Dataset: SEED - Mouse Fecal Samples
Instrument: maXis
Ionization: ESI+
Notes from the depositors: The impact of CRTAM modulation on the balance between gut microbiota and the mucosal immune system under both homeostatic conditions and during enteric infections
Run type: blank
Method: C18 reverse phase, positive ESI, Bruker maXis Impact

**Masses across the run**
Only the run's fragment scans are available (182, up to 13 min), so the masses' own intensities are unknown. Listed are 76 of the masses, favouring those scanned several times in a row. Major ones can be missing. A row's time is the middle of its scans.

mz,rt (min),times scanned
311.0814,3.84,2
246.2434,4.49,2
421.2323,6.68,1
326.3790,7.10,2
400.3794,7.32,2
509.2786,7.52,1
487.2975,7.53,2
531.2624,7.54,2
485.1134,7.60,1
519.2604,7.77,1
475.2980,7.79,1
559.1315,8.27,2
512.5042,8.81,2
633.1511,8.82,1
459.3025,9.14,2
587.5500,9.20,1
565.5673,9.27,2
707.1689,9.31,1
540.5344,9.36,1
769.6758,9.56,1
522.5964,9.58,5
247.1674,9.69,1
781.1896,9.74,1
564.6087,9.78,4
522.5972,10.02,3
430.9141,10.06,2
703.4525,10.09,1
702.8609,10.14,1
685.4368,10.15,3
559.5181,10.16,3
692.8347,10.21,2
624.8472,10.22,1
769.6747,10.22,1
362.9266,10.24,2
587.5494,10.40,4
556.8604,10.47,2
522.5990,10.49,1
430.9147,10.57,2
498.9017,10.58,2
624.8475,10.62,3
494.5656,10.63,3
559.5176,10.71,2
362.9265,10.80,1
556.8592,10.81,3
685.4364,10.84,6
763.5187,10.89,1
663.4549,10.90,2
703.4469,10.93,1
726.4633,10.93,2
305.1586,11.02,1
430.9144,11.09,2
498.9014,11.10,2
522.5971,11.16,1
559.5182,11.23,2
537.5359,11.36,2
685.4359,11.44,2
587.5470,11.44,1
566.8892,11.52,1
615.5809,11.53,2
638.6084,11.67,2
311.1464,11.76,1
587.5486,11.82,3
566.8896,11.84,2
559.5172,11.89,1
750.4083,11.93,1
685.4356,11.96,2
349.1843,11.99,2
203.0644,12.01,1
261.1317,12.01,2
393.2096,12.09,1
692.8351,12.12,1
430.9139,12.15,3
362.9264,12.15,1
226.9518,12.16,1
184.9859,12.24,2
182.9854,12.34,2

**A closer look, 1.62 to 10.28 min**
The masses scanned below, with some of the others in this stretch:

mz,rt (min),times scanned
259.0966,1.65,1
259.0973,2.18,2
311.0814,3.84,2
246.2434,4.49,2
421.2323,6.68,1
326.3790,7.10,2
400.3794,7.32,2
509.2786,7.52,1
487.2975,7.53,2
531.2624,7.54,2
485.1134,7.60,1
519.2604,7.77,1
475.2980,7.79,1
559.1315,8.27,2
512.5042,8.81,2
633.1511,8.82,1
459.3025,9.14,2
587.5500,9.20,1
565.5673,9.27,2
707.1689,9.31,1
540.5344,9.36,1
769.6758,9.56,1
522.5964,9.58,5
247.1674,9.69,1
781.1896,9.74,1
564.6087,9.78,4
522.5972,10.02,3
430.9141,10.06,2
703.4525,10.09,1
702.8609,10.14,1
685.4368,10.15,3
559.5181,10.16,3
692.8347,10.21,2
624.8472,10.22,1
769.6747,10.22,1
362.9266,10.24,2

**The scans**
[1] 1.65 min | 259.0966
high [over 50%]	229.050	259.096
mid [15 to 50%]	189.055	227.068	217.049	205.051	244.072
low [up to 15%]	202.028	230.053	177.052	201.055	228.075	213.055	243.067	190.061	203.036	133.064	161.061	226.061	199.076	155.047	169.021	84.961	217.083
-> Likely formula C15H14O4 ([M+H]+, ion C15H15O4+). Confidence 0.90. Class: Coumarins and derivatives.
Assigned peaks:
- m/z 133.064 C9H9O+
- m/z 155.047 C11H7O+
- m/z 189.055 C11H9O3+
- m/z 199.076 C13H11O2+
- m/z 201.055 C12H9O3+
- m/z 213.055 C13H9O3+
- m/z 217.049 C12H9O4+
- m/z 227.068 C14H11O3+
- m/z 229.050 C13H9O4+
- m/z 259.096 C15H15O4+ precursor
Structure candidates for C15H14O4 [M+H]+, most likely first:
- Xanthoxyletin, COc1c2c(cc3oc(=O)ccc13)OC(C)(C)C=C2, p=0.24
- 5-Methoxyseselin, COc1cc2c(c3oc(=O)ccc13)C=CC(C)(C)O2, p=0.07
- something else, p=0.69

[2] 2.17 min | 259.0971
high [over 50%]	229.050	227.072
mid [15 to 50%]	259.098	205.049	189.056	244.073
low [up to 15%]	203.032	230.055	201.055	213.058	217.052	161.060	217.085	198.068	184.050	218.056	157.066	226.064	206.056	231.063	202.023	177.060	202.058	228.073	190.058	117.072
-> Likely formula C15H14O4 ([M+H]+, ion C15H15O4+). Confidence 0.90. Class: Coumarins and derivatives.
Assigned peaks:
- m/z 161.060 C10H9O2+
- m/z 189.056 C11H9O3+
- m/z 201.055 C12H9O3+
- m/z 203.032 C11H7O4+
- m/z 205.049 C11H9O4+
- m/z 217.085 C13H13O3+
- m/z 229.050 C13H9O4+
- m/z 231.063 C13H11O4+
- m/z 259.098 C15H15O4+ precursor
Structure candidates for C15H14O4 [M+H]+, most likely first:
- Xanthoxyletin, COc1c2c(cc3oc(=O)ccc13)OC(C)(C)C=C2, p=0.24
- 5-Methoxyseselin, COc1cc2c(c3oc(=O)ccc13)C=CC(C)(C)O2, p=0.07
- something else, p=0.69

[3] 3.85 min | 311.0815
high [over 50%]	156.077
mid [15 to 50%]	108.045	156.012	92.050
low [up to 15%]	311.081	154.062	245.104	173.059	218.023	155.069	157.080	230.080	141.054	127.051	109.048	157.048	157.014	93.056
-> Likely Sulfadimethoxine, COc1cc(NS(=O)(=O)c2ccc(N)cc2)nc(OC)n1 (C12H14N4O4S, [M+H]+). Confidence 0.79. Class: Benzene and substituted derivatives.
Assigned peaks:
- m/z 92.050 C6H6N+ (piece *c1ccc(N)cc1)
- m/z 108.045 C6H6NO+
- m/z 155.069 C8H11O3+
- m/z 156.012 C6H6NO2S+ (piece *S(=O)(=O)c1ccc(N)cc1)
- m/z 156.077 C6H10N3O2+ (piece *Nc1cc(OC)nc(OC)n1)
- m/z 218.023 C6H8N3O4S+ (piece *S(=O)(=O)Nc1cc(OC)nc(OC)n1)
- m/z 245.104 C12H13N4O2+
- m/z 311.081 C12H15N4O4S+ precursor
Structure candidates for C12H14N4O4S [M+H]+, most likely first:
- Sulfadimethoxine, COc1cc(NS(=O)(=O)c2ccc(N)cc2)nc(OC)n1, p=0.79
- sulphamoprine, COc1cc(OC)nc(NS(=O)(=O)c2ccc(N)cc2)n1, p=0.09
- Sulfadoxine, COc1ncnc(NS(=O)(=O)c2ccc(N)cc2)c1OC, p=0.05
- something else, p=0.07

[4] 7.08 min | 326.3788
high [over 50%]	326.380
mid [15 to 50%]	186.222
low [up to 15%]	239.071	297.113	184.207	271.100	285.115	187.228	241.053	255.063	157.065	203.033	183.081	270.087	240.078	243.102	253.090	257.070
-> Likely Didecyl-dimethylammonium, CCCCCCCCCC[N+](C)(C)CCCCCCCCCC or a close isomer (C22H48N, [M]+).

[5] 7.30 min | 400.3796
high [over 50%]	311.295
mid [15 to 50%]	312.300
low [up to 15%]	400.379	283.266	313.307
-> [M]+ of C24H50NO3; a weak lead is 2-hydroxyethyl-dimethyl-(2-octadecanoyloxyethyl)azanium, CCCCCCCCCCCCCCCCCC(=O)OCC[N+](C)(C)CCO or something close to it. Confidence 0.59.
Assigned peaks:
- m/z 311.295 C20H39O2+
- m/z 400.379 C24H50NO3+ precursor

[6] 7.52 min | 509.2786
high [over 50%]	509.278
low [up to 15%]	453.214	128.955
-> Tentatively CC(C)(C)c1cc2c(c(C(C)(C)C)c1)OP(=O)(O)Oc1c(cc(C(C)(C)C)cc1C(C)(C)C)C2 (C29H43O4P, [M+Na]+). Another ion of the same compound would help confirm this. Confidence 0.53.
Assigned peaks:
- m/z 453.214 C25H35NaO4P+
- m/z 509.278 C29H43NaO4P+ precursor

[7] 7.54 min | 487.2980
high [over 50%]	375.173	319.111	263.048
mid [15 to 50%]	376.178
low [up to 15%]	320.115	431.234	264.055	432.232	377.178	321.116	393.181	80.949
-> Comes out with scan 6, and the two masses fit one molecule, C29H43O4P, as [M+Na]+ there and [M+H]+ here. Tentatively CC(C)(C)c1cc2c(c(C(C)(C)C)c1)OP(=O)(O)Oc1c(cc(C(C)(C)C)cc1C(C)(C)C)C2 (C29H43O4P, [M+H]+). Confidence 0.58. Class: Organic phosphoric acids and derivatives.
Assigned peaks:
- m/z 319.111 C17H20O4P+
- m/z 375.173 C21H28O4P+
- m/z 431.234 C25H36O4P+
Structure candidates for C29H43O4P [M+H]+, most likely first:
- CC(C)(C)c1cc2c(c(C(C)(C)C)c1)OP(=O)(O)Oc1c(cc(C(C)(C)C)cc1C(C)(C)C)C2, p=0.58
- something else, p=0.42

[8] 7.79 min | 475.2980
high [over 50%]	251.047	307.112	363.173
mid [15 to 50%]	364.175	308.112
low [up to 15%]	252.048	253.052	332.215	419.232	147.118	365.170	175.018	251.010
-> Likely formula C28H43O4P ([M+H]+, ion C28H44O4P+).

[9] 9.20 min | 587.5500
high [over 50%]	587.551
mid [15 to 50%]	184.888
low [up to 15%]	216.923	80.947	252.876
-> The ion is C36H72N2NaO2+. Another ion of the same compound would help confirm this.

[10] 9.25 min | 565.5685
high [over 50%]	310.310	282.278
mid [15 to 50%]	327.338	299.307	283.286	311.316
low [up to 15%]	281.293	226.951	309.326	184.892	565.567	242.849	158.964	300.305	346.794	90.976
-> Likely N-[2-(hexadecanoylamino)ethyl]octadecanamide, CCCCCCCCCCCCCCCCCC(=O)NCCNC(=O)CCCCCCCCCCCCCCC or a close isomer (C36H72N2O2, [M+H]+). Confidence 0.73.
Assigned peaks:
- m/z 281.293 C18H37N2+
- m/z 282.278 C18H36NO+
- m/z 299.307 C18H39N2O+
- m/z 309.326 C20H41N2+
- m/z 310.310 C20H40NO+
- m/z 327.338 C20H43N2O+
- m/z 565.567 C36H73N2O2+ precursor

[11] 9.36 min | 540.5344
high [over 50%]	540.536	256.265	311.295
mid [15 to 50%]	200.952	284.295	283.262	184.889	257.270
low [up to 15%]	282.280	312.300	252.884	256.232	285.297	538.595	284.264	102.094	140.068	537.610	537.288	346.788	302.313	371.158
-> The ion is C34H70NO3+. A better scan would help confirm this. Confidence 0.95.
Assigned peaks:
- m/z 256.265 C16H34NO+
- m/z 282.280 C18H36NO+
- m/z 283.262 C18H35O2+
- m/z 284.295 C18H38NO+
- m/z 311.295 C20H39O2+
- m/z 540.536 C34H70NO3+ precursor

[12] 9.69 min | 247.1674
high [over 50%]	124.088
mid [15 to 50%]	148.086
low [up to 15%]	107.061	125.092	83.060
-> Ion formula probably C12H19N6+. Confidence 0.74.
Assigned peaks:
- m/z 83.060 C4H7N2+
- m/z 107.061 C6H7N2+
- m/z 124.088 C6H10N3+
- m/z 148.086 C8H10N3+

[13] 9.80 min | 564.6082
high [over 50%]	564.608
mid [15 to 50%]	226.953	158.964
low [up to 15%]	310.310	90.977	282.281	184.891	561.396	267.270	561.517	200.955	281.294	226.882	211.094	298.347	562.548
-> Reads as inorganic or metal-containing ion. Confidence 0.80.

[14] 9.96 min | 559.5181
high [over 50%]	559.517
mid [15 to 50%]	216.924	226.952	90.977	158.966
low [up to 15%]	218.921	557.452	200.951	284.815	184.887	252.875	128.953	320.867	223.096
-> Reads as inorganic or metal-containing ion. Confidence 0.80.

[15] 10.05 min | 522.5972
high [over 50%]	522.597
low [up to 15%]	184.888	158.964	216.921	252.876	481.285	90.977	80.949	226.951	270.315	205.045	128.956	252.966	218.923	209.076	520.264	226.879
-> Reads as inorganic or metal-containing ion. Confidence 0.80.

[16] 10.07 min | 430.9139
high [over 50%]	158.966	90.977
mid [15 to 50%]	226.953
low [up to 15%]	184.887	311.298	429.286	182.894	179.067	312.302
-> Reads as salt cluster ion. Confidence 0.84.

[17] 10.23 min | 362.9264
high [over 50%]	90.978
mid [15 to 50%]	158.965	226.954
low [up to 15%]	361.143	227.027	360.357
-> Reads as salt cluster ion. Confidence 0.97.

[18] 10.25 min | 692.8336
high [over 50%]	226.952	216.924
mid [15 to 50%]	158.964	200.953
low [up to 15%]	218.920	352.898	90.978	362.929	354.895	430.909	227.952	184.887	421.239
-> Reads as inorganic or metal-containing ion. Confidence 0.80.

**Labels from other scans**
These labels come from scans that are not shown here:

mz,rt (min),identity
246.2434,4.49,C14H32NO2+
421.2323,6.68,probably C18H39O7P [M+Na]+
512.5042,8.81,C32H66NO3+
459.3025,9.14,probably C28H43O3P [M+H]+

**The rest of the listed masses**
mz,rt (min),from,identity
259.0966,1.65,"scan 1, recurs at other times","probably C15H14O4 [M+H]+ (perhaps background, or a peak's tail)"
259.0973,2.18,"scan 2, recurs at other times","probably C15H14O4 [M+H]+ (perhaps background, or a peak's tail)"
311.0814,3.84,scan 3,"likely Sulfadimethoxine, C12H14N4O4S [M+H]+, often an added standard"
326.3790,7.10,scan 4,"likely Didecyl-dimethylammonium or an isomer, C22H48N [M]+, usually a lab contaminant"
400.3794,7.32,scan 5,"tentatively 2-hydroxyethyl-dimethyl-(2-octadecanoyloxyethyl)azanium or an isomer, C24H50NO3 [M]+, usually a lab contaminant"
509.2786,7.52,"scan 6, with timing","probably [M+Na]+ of the molecule that gives 487.2975 (C29H43O4P), usually a lab contaminant"
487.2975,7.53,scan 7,"tentatively CC(C)(C)c1cc2c(c(C(C)(C)C)c1)OP(=O)(O)Oc1c(cc(C(C)(C)C)cc1C(C)(C)C)C2, C29H43O4P [M+H]+, usually a lab contaminant"
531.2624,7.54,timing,"probably [M+2Na-H]+ of the molecule that gives 487.2975 (C29H43O4P), usually a lab contaminant"
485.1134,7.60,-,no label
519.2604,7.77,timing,probably [M+2Na-H]+ of the molecule that gives 475.2980 (C28H43O4P)
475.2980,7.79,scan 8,probably C28H43O4P [M+H]+
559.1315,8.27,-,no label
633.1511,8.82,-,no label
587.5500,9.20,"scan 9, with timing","probably [M+Na]+ of the molecule that gives 565.5673 (likely N-[2-(hexadecanoylamino)ethyl]octadecanamide or an isomer), usually a lab contaminant"
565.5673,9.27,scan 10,"likely N-[2-(hexadecanoylamino)ethyl]octadecanamide or an isomer, C36H72N2O2 [M+H]+, usually a lab contaminant"
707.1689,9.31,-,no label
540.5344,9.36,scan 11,probably C34H70NO3+
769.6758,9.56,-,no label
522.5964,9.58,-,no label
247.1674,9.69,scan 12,tentatively C12H19N6+
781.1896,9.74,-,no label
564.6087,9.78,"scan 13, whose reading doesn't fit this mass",no label
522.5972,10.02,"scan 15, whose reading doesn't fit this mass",no label
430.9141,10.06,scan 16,probably a salt cluster ion
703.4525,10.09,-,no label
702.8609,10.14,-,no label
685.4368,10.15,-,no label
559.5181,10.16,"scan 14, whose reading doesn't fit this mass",no label
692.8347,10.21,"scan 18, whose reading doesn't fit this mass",no label
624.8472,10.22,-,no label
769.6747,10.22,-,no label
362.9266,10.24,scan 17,probably a salt cluster ion

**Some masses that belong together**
- At 7.53 min, 3 masses probably come from one molecule, tentatively CC(C)(C)c1cc2c(c(C(C)(C)C)c1)OP(=O)(O)Oc1c(cc(C(C)(C)C)cc1C(C)(C)C)C2 (C29H43O4P), usually a lab contaminant: 487.2975 [M+H]+, 509.2786 [M+Na]+ and 531.2624 [M+2Na-H]+.
- At 7.79 min, 2 masses probably come from one molecule, C28H43O4P: 475.2980 [M+H]+ and 519.2604 [M+2Na-H]+.
- At 9.27 min, 2 masses probably come from one molecule, likely N-[2-(hexadecanoylamino)ethyl]octadecanamide or an isomer (C36H72N2O2), usually a lab contaminant: 565.5673 [M+H]+ and 587.5500 [M+Na]+.